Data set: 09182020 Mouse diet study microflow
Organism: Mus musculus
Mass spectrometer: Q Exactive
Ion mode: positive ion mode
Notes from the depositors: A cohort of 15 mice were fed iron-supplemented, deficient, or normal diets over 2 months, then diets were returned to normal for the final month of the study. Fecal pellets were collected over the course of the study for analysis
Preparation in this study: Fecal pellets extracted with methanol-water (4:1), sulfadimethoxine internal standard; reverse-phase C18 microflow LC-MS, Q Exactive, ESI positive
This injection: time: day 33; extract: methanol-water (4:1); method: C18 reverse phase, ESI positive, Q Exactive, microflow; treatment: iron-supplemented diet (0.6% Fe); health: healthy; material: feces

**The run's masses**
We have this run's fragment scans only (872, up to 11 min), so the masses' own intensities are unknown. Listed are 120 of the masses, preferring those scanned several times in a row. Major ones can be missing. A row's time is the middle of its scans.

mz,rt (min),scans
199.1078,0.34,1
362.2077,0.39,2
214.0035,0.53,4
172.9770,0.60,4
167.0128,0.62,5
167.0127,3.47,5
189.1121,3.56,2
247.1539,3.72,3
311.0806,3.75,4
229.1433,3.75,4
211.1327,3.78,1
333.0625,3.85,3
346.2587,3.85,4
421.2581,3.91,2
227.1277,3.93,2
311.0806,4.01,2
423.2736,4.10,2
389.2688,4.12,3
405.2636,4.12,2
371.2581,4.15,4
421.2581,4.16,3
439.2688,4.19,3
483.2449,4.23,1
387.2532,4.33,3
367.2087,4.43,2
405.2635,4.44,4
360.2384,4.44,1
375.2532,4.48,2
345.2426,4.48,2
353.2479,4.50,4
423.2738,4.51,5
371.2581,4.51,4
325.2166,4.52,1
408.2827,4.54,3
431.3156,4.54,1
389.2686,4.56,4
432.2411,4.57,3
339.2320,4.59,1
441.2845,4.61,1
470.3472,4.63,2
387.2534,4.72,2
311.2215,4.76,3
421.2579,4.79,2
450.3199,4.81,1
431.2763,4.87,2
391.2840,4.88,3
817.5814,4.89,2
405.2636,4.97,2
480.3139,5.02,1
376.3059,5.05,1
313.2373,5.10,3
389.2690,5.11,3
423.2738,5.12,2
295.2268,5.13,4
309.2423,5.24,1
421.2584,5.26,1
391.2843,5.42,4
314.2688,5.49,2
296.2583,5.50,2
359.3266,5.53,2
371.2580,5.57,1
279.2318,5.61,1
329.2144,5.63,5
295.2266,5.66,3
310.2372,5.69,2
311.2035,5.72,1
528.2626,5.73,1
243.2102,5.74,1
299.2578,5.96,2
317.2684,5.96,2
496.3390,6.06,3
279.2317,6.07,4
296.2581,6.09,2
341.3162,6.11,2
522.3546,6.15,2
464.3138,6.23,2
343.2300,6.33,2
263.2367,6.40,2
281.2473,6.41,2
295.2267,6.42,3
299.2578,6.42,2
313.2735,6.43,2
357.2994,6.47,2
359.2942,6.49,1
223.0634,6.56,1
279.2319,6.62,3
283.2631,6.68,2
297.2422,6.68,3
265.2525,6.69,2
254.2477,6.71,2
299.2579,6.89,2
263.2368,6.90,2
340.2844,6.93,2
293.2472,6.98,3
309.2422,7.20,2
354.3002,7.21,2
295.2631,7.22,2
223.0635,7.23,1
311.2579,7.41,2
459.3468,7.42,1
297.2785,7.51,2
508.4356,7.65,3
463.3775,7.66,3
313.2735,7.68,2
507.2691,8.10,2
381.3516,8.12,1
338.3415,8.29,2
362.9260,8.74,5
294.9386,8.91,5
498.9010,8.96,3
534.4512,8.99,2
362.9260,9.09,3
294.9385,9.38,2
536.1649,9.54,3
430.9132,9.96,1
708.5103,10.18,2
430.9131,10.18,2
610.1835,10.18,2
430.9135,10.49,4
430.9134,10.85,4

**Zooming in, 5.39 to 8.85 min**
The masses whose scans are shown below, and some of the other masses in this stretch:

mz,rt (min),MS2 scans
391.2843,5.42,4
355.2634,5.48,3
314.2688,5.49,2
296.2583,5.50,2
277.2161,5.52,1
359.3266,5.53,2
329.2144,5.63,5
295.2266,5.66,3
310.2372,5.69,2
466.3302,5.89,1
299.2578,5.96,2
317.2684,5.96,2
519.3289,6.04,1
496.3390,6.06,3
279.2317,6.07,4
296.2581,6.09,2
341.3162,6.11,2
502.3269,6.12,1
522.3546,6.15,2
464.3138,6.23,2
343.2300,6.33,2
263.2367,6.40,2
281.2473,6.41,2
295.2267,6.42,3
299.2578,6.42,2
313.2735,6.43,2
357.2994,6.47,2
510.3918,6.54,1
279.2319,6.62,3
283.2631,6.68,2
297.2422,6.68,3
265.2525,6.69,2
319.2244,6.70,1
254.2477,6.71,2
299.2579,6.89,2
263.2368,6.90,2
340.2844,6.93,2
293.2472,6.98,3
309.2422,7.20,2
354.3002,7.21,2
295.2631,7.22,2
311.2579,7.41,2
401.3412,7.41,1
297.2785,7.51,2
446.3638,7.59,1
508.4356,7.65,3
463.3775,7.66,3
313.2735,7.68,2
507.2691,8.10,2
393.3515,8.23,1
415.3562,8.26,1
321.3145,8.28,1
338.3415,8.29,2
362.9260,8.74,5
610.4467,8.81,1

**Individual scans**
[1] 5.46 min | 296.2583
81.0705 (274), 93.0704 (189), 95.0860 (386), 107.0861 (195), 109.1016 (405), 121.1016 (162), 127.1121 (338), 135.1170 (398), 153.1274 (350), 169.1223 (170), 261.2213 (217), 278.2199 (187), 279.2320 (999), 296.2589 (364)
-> Composition C18H34NO2+; not identified further. (p = 0.96).
Peaks:
m/z 81.0705 C6H9+
m/z 93.0704 C7H9+
m/z 95.0860 C7H11+
m/z 107.0861 C8H11+
m/z 109.1016 C8H13+
m/z 127.1121 C8H15O+
m/z 153.1274 C10H17O+
m/z 169.1223 C10H17O2+
m/z 261.2213 C18H29O+ loss of H2O + NH3
m/z 279.2320 C18H31O2+ loss of NH3
m/z 296.2589 C18H34NO2+ precursor

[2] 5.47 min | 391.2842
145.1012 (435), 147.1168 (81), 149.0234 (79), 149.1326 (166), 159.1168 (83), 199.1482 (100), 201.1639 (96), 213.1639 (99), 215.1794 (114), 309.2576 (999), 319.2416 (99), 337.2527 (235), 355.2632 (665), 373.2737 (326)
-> C24H38O4, seen as [M+H]+. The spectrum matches 12-Ketolithocholic acid, CC(CCC(=O)O)C1CCC2C3CCC4CC(O)CCC4(C)C3CC(=O)C12C (MSI level 2). Stereochemistry is not determined.
Peaks:
m/z 145.1012 C11H13+
m/z 147.1168 C11H15+
m/z 149.1326 C11H17+
m/z 159.1168 C12H15+
m/z 199.1482 C15H19+
m/z 201.1639 C15H21+
m/z 213.1639 C16H21+
m/z 215.1794 C16H23+
m/z 309.2576 C23H33+
m/z 337.2527 C24H33O+ loss of 3 H2O
m/z 355.2632 C24H35O2+ loss of 2 H2O
m/z 373.2737 C24H37O3+ loss of H2O

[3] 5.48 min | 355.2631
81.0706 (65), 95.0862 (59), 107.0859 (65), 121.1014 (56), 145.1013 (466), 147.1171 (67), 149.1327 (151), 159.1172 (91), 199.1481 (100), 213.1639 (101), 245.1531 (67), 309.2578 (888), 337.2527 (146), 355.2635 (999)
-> Comes out with scan 2, and the two masses fit one molecule, C24H38O4, as [M+H]+ there and [M+H-2H2O]+ here. So this ion is probably C24H35O2+.
Peaks:
m/z 81.0706 C6H9+
m/z 95.0862 C7H11+
m/z 107.0859 C8H11+
m/z 145.1013 C11H13+
m/z 147.1171 C11H15+
m/z 149.1327 C11H17+
m/z 159.1172 C12H15+
m/z 199.1481 C15H19+
m/z 213.1639 C16H21+
m/z 309.2578 C23H33+ loss of CH2O2
m/z 337.2527 C24H33O+ loss of H2O
m/z 355.2635 C24H35O2+ precursor

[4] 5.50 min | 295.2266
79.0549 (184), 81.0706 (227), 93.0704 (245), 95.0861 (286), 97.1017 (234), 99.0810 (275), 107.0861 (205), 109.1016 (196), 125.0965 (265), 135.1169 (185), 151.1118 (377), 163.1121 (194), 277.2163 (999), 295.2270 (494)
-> Composition C18H31O3+; not identified further. (p = 1.00).
Peaks:
m/z 79.0549 C6H7+
m/z 81.0706 C6H9+
m/z 93.0704 C7H9+
m/z 95.0861 C7H11+
m/z 97.1017 C7H13+
m/z 99.0810 C6H11O+
m/z 107.0861 C8H11+
m/z 109.1016 C8H13+
m/z 125.0965 C8H13O+
m/z 151.1118 C10H15O+
m/z 163.1121 C11H15O+
m/z 277.2163 C18H29O2+ loss of H2O
m/z 295.2270 C18H31O3+ precursor

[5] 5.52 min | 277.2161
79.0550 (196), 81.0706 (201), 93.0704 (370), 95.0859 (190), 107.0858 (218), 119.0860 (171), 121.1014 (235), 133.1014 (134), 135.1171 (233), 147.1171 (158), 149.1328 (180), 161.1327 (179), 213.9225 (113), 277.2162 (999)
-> Composition C18H29O2+; not identified further. (p = 1.00).
Peaks:
m/z 79.0550 C6H7+
m/z 81.0706 C6H9+
m/z 93.0704 C7H9+
m/z 95.0859 C7H11+
m/z 107.0858 C8H11+
m/z 119.0860 C9H11+
m/z 147.1171 C11H15+
m/z 149.1328 C11H17+
m/z 161.1327 C12H17+
m/z 277.2162 C18H29O2+ precursor

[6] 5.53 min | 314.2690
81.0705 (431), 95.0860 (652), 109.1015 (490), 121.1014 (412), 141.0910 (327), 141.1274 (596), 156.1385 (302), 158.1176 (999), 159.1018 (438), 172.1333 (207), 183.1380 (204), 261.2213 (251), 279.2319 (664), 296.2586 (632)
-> Composition C18H36NO3+; not identified further. (p = 0.99). Likely class: Fatty Acyls.
Peaks:
m/z 81.0705 C6H9+
m/z 95.0860 C7H11+
m/z 109.1015 C8H13+
m/z 141.0910 C8H13O2+
m/z 141.1274 C9H17O+
m/z 156.1385 C9H18NO+
m/z 158.1176 C8H16NO2+
m/z 159.1018 C8H15O3+
m/z 172.1333 C9H18NO2+
m/z 183.1380 C11H19O2+
m/z 261.2213 C18H29O+ loss of 2 H2O + NH3
m/z 279.2319 C18H31O2+ loss of H2O + NH3
m/z 296.2586 C18H34NO2+ loss of H2O

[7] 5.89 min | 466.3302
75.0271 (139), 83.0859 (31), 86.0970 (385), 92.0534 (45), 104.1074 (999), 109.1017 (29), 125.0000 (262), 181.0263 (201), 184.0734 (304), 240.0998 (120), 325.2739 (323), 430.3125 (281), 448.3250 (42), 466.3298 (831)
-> Probably LPC O-15:1, C23H48NO6P, as [M+H]+. This scan alone may not settle the call. (p = 0.78).
Peaks:
m/z 86.0970 C5H12N+
m/z 104.1074 C5H14NO+
m/z 125.0000 C2H6O4P+
m/z 181.0263 C5H10O5P+
m/z 184.0734 C5H15NO4P+
m/z 240.0998 C8H19NO5P+
m/z 325.2739 C20H37O3+
m/z 466.3298 C23H49NO6P+ precursor

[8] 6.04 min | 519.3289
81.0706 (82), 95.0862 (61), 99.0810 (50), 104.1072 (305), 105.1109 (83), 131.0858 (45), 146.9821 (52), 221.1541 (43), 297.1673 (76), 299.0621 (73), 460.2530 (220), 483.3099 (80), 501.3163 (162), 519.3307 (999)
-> Mass differences fit 2 H2O to 483.3099. Low-mass fragments fit 131.0858 C10H11+, 104.1072 C5H14NO+, 99.0810 C6H11O+, 95.0862 C7H11+, 81.0706 C6H9+.

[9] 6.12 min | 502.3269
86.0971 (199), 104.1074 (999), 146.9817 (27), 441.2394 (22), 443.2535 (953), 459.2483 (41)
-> C24H50NNaO6P+; most likely C24H50NO6P as [M+Na]+. No structure assigned. (p = 0.99). Likely class: Glycerophospholipids.
Peaks:
m/z 86.0971 C5H12N+
m/z 104.1074 C5H14NO+
m/z 443.2535 C21H41NaO6P+ loss of C3H9N

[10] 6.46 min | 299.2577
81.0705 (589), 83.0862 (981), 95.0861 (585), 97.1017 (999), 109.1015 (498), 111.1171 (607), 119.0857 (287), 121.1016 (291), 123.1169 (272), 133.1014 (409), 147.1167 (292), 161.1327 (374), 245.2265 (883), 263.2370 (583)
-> C18H35O3+; most likely C18H34O3 as [M+H]+. No structure assigned. (p = 0.80).
Chance of each structure for C18H34O3 [M+H]+:
FA 18:1+1O, CCCCCCCCC1OC1CCCCCCCC(=O)O: 0.25
10-Oxooctadecanoic acid, CCCCCCCCC(=O)CCCCCCCCC(=O)O: 0.05
12-Oxooctadecanoic acid, CCCCCCC(=O)CCCCCCCCCCC(=O)O: 0.04
other: 0.66
Peaks:
m/z 81.0705 C6H9+
m/z 83.0862 C6H11+
m/z 95.0861 C7H11+
m/z 97.1017 C7H13+
m/z 109.1015 C8H13+
m/z 111.1171 C8H15+
m/z 119.0857 C9H11+
m/z 123.1169 C9H15+
m/z 147.1167 C11H15+
m/z 161.1327 C12H17+
m/z 245.2265 C18H29+ loss of 3 H2O
m/z 263.2370 C18H31O+ loss of 2 H2O

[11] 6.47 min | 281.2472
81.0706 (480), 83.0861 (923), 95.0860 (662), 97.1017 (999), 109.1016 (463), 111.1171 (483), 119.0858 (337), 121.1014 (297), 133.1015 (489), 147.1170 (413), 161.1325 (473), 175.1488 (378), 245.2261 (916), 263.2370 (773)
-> Comes out with scan 10, and the two masses fit one molecule, C18H34O3, as [M+H]+ there and [M+H-H2O]+ here. That would make the ion C18H33O2+.
Peaks:
m/z 81.0706 C6H9+
m/z 83.0861 C6H11+
m/z 95.0860 C7H11+
m/z 97.1017 C7H13+
m/z 109.1016 C8H13+
m/z 111.1171 C8H15+
m/z 119.0858 C9H11+
m/z 147.1170 C11H15+
m/z 245.2261 C18H29+ loss of 2 H2O
m/z 263.2370 C18H31O+ loss of H2O

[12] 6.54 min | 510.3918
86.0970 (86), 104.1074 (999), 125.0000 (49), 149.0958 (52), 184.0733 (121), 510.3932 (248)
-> Probably LPC O-18:0, C26H56NO6P, as [M+H]+. (p = 0.76).
Peaks:
m/z 86.0970 C5H12N+
m/z 104.1074 C5H14NO+
m/z 125.0000 C2H6O4P+
m/z 149.0958 C10H13O+
m/z 184.0733 C5H15NO4P+
m/z 510.3932 C26H57NO6P+ precursor

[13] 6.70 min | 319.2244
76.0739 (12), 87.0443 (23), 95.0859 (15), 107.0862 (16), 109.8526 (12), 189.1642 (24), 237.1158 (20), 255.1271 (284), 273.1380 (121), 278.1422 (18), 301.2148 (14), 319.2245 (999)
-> Composition C18H32NaO3+; not identified further. Another ion of the same compound would help confirm this.

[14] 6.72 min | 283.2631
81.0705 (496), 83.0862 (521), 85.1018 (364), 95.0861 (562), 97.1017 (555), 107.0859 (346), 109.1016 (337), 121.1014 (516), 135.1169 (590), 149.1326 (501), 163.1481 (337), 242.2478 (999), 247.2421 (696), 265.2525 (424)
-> Composition C18H35O2+; not identified further. (p = 1.00).
Peaks:
m/z 81.0705 C6H9+
m/z 83.0862 C6H11+
m/z 85.1018 C6H13+
m/z 95.0861 C7H11+
m/z 97.1017 C7H13+
m/z 107.0859 C8H11+
m/z 109.1016 C8H13+
m/z 149.1326 C11H17+
m/z 247.2421 C18H31+ loss of 2 H2O
m/z 265.2525 C18H33O+ loss of H2O

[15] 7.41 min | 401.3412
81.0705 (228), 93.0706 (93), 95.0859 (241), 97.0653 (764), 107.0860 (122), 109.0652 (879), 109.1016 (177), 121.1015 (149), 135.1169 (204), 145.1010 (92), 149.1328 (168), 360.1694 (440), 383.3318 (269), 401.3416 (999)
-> C27H45O2+; most likely C27H44O2 as [M+H]+. No structure assigned. (p = 0.90). Likely class: Steroids and steroid derivatives.
Chance of each structure for C27H44O2 [M+H]+:
CC(C)CC(O)CC(C)C1CCC2C3CCC4=CC(=O)CCC4(C)C3CCC12C: 0.07
3-oxocholest-4-en-26-ol, CC(CO)CCCC(C)C1CCC2C3CCC4=CC(=O)CCC4(C)C3CCC12C: 0.06
CC(C)C(=O)CCC(C)C1CCC2C3CCC4=C(O)CCCC4(C)C3CCC12C: 0.05
other: 0.82
Peaks:
m/z 81.0705 C6H9+
m/z 93.0706 C7H9+
m/z 95.0859 C7H11+
m/z 97.0653 C6H9O+
m/z 107.0860 C8H11+
m/z 109.0652 C7H9O+
m/z 109.1016 C8H13+
m/z 145.1010 C11H13+
m/z 149.1328 C11H17+
m/z 383.3318 C27H43O+ loss of H2O
m/z 401.3416 C27H45O2+ precursor

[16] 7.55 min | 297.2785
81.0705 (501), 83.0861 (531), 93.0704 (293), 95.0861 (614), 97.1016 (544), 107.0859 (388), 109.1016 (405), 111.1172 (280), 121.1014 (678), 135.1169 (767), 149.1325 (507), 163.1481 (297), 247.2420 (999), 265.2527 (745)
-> C19H37O2+; most likely C19H36O2 as [M+H]+. No structure assigned. (p = 0.84). Likely class: Fatty Acyls.
Peaks:
m/z 81.0705 C6H9+
m/z 83.0861 C6H11+
m/z 93.0704 C7H9+
m/z 95.0861 C7H11+
m/z 97.1016 C7H13+
m/z 107.0859 C8H11+
m/z 109.1016 C8H13+
m/z 111.1172 C8H15+
m/z 149.1325 C11H17+
m/z 163.1481 C12H19+
m/z 247.2420 C18H31+
m/z 265.2527 C18H33O+ loss of CH4O

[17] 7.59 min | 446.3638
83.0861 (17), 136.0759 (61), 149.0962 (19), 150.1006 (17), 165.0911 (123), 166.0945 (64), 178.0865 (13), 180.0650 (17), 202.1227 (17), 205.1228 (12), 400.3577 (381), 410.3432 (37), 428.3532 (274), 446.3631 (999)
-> Tentative composition C28H48NO3+. This scan alone may not settle the call. (p = 0.84).
Peaks:
m/z 83.0861 C6H11+
m/z 136.0759 C8H10NO+
m/z 149.0962 C10H13O+
m/z 165.0911 C10H13O2+
m/z 180.0650 C9H10NO3+
m/z 202.1227 C13H16NO+
m/z 400.3577 C27H46NO+ loss of CH2O2
m/z 410.3432 C28H44NO+ loss of 2 H2O
m/z 428.3532 C28H46NO2+ loss of H2O
m/z 446.3631 C28H48NO3+ precursor

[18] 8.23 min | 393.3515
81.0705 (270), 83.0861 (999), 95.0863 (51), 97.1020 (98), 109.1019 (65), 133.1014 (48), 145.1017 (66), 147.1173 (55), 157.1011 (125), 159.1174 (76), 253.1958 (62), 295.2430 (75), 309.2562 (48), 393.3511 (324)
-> Tentative composition C29H45+. (p = 0.83).
Chance of each structure:
7alpha-Hydroxystigmasterol, CCC(C=CC(C)C1CCC2C3C(O)C=C4CC(O)CCC4(C)C3CCC12C)C(C)C as [M+H-2H2O]+: 0.08
CCC(C=CC(C)C1CCC2C3C=CC4=CC=CCC4(C)C3CCC12C)C(C)C as [M+H]+: 0.05
CCC(C=CC(C)C1CCC2C3CC=C4CC(O)CC(O)C4(C)C3CCC12C)C(C)C as [M+H-2H2O]+: 0.05
other: 0.82
Peaks:
m/z 81.0705 C6H9+
m/z 83.0861 C6H11+
m/z 95.0863 C7H11+
m/z 97.1020 C7H13+
m/z 109.1019 C8H13+
m/z 145.1017 C11H13+
m/z 147.1173 C11H15+
m/z 157.1011 C12H13+
m/z 159.1174 C12H15+
m/z 253.1958 C19H25+
m/z 295.2430 C22H31+ loss of C7H14
m/z 393.3511 C29H45+ precursor

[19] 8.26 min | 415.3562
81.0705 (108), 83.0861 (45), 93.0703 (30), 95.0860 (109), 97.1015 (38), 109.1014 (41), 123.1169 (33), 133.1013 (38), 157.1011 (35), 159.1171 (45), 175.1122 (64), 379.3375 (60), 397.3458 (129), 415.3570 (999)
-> C28H47O2+; most likely C28H46O2 as [M+H]+. No structure assigned. (p = 0.82). Likely class: Steroids and steroid derivatives.
Chance of each structure for C28H46O2 [M+H]+:
7-Ketocampesterol, CC(C)C(C)CCC(C)C1CCC2C3C(=O)C=C4CC(O)CCC4(C)C3CCC12C: 0.12
CC(C)C(C)CCC(C)C1CCC2C3C(C=O)=C4CC(O)CCC4(C)C3CCC12C: 0.10
5a-Campestan-3,6-dion, CC(C)C(C)CCC(C)C1CCC2C3CC(=O)C4CC(=O)CCC4(C)C3CCC12C: 0.04
CCC(CCCC1CCC2C3C(=O)C=C4CC(O)CCC4(C)C3CCC12C)C(C)C: 0.04
CC(CCCC(C)(C)C)C1CCC2C3C(=O)C=C4CC(O)CCC4(C)C3CCC12C: 0.03
other: 0.67
Peaks:
m/z 81.0705 C6H9+
m/z 83.0861 C6H11+
m/z 93.0703 C7H9+
m/z 95.0860 C7H11+
m/z 97.1015 C7H13+
m/z 109.1014 C8H13+
m/z 123.1169 C9H15+
m/z 157.1011 C12H13+
m/z 159.1171 C12H15+
m/z 175.1122 C12H15O+
m/z 379.3375 C28H43+ loss of 2 H2O
m/z 415.3570 C28H47O2+ precursor

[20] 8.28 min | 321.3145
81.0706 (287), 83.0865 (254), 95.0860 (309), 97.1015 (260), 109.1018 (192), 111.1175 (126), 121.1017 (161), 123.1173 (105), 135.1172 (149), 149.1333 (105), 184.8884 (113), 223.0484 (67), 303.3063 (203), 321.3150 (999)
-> C22H41O+; most likely C22H42O2 as [M+H-H2O]+. No structure assigned. (p = 0.86). Likely class: Fatty Acyls.
Peaks:
m/z 81.0706 C6H9+
m/z 83.0865 C6H11+
m/z 95.0860 C7H11+
m/z 97.1015 C7H13+
m/z 109.1018 C8H13+
m/z 111.1175 C8H15+
m/z 123.1173 C9H15+
m/z 149.1333 C11H17+
m/z 303.3063 C22H39+ loss of H2O
m/z 321.3150 C22H41O+ precursor

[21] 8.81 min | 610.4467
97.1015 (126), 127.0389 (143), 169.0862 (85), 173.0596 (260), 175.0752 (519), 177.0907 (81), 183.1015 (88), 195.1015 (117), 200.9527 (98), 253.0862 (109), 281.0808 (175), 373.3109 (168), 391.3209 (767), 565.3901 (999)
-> Tentative formulas, best first: C38H60NO5+, score 0.85. Assuming C38H60NO5+: fragments: 565.3901 C36H53O5+, 391.3209 C25H43O3+, 373.3109 C25H41O2+, 281.0808 C17H13O4+, 253.0862 C16H13O3+, 195.1015 C11H15O3+, 183.1015 C10H15O3+, 177.0907 C11H13O2+, 175.0752 C11H11O2+, 173.0596 C11H9O2+, 169.0862 C9H13O3+, 127.0389 C6H7O3+, 97.1015 C7H13+. Mass differences fit C2H7N to 565.3901.

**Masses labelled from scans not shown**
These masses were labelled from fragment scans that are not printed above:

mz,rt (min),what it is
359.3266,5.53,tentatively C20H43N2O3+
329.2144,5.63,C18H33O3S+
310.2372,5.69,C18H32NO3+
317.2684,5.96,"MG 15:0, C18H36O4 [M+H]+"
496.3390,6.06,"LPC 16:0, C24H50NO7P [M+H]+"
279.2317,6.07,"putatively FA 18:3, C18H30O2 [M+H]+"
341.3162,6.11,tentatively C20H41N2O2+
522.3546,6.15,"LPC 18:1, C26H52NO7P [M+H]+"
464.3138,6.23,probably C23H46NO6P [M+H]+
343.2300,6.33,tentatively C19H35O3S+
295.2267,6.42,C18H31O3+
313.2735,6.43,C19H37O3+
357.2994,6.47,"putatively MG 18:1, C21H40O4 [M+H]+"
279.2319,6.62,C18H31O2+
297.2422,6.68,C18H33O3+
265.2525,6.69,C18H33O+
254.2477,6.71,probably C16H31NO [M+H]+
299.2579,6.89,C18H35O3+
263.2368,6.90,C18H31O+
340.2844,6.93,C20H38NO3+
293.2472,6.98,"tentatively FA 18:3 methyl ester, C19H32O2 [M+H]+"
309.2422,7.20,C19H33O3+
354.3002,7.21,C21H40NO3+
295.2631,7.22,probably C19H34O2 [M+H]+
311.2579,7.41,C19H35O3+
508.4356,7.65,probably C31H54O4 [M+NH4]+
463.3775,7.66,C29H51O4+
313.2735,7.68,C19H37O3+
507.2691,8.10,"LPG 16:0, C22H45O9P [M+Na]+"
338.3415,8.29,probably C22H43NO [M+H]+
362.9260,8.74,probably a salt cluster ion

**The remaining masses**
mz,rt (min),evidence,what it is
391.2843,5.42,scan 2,"putatively 12-Ketolithocholic acid, C24H38O4 [M+H]+"
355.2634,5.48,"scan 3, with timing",probably [M+H-2H2O]+ of the molecule that gives 391.2843 (putatively 12-Ketolithocholic acid)
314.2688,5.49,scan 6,C18H36NO3+
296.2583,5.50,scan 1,C18H34NO2+
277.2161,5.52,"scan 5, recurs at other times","C18H29O2+ (perhaps background, or a peak's tail)"
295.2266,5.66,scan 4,C18H31O3+
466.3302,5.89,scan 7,"likely LPC O-15:1, C23H48NO6P [M+H]+"
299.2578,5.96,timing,probably [M+H-H2O]+ of the molecule that gives 317.2684 (MG 15:0)
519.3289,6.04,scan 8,unassigned
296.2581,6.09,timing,probably [M+NH4]+ of the molecule that gives 279.2317 (putatively FA 18:3)
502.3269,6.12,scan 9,probably C24H50NO6P [M+Na]+
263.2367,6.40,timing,probably [M+H-2H2O]+ of the molecule that gives 299.2578 (C18H34O3)
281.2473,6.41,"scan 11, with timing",probably [M+H-H2O]+ of the molecule that gives 299.2578 (C18H34O3)
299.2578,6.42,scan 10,probably C18H34O3 [M+H]+
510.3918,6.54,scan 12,"likely LPC O-18:0, C26H56NO6P [M+H]+"
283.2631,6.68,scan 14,C18H35O2+
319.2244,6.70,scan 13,probably C18H32NaO3+
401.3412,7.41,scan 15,probably C27H44O2 [M+H]+
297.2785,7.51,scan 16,probably C19H36O2 [M+H]+
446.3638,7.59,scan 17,tentatively C28H48NO3+
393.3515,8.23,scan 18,tentatively C29H45+
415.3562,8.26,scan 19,probably C28H46O2 [M+H]+
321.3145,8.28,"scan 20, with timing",probably [M+H-NH3]+ of the molecule that gives 338.3415 (C22H43NO)
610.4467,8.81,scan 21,unassigned

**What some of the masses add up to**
- At 5.42 min, 2 masses probably come from one molecule, putatively 12-Ketolithocholic acid (C24H38O4): 391.2843 [M+H]+ and 355.2634 [M+H-2H2O]+.
- At 5.96 min, 2 masses probably come from one molecule, MG 15:0 (C18H36O4): 317.2684 [M+H]+ and 299.2578 [M+H-H2O]+.
- At 6.07 min, 2 masses probably come from one molecule, putatively FA 18:3 (C18H30O2): 279.2317 [M+H]+ and 296.2581 [M+NH4]+.
- At 6.42 min, 3 masses probably come from one molecule, C18H34O3: 299.2578 [M+H]+, 281.2473 [M+H-H2O]+ and 263.2367 [M+H-2H2O]+.
- At 8.29 min, 2 masses probably come from one molecule, C22H43NO: 338.3415 [M+H]+ and 321.3145 [M+H-NH3]+.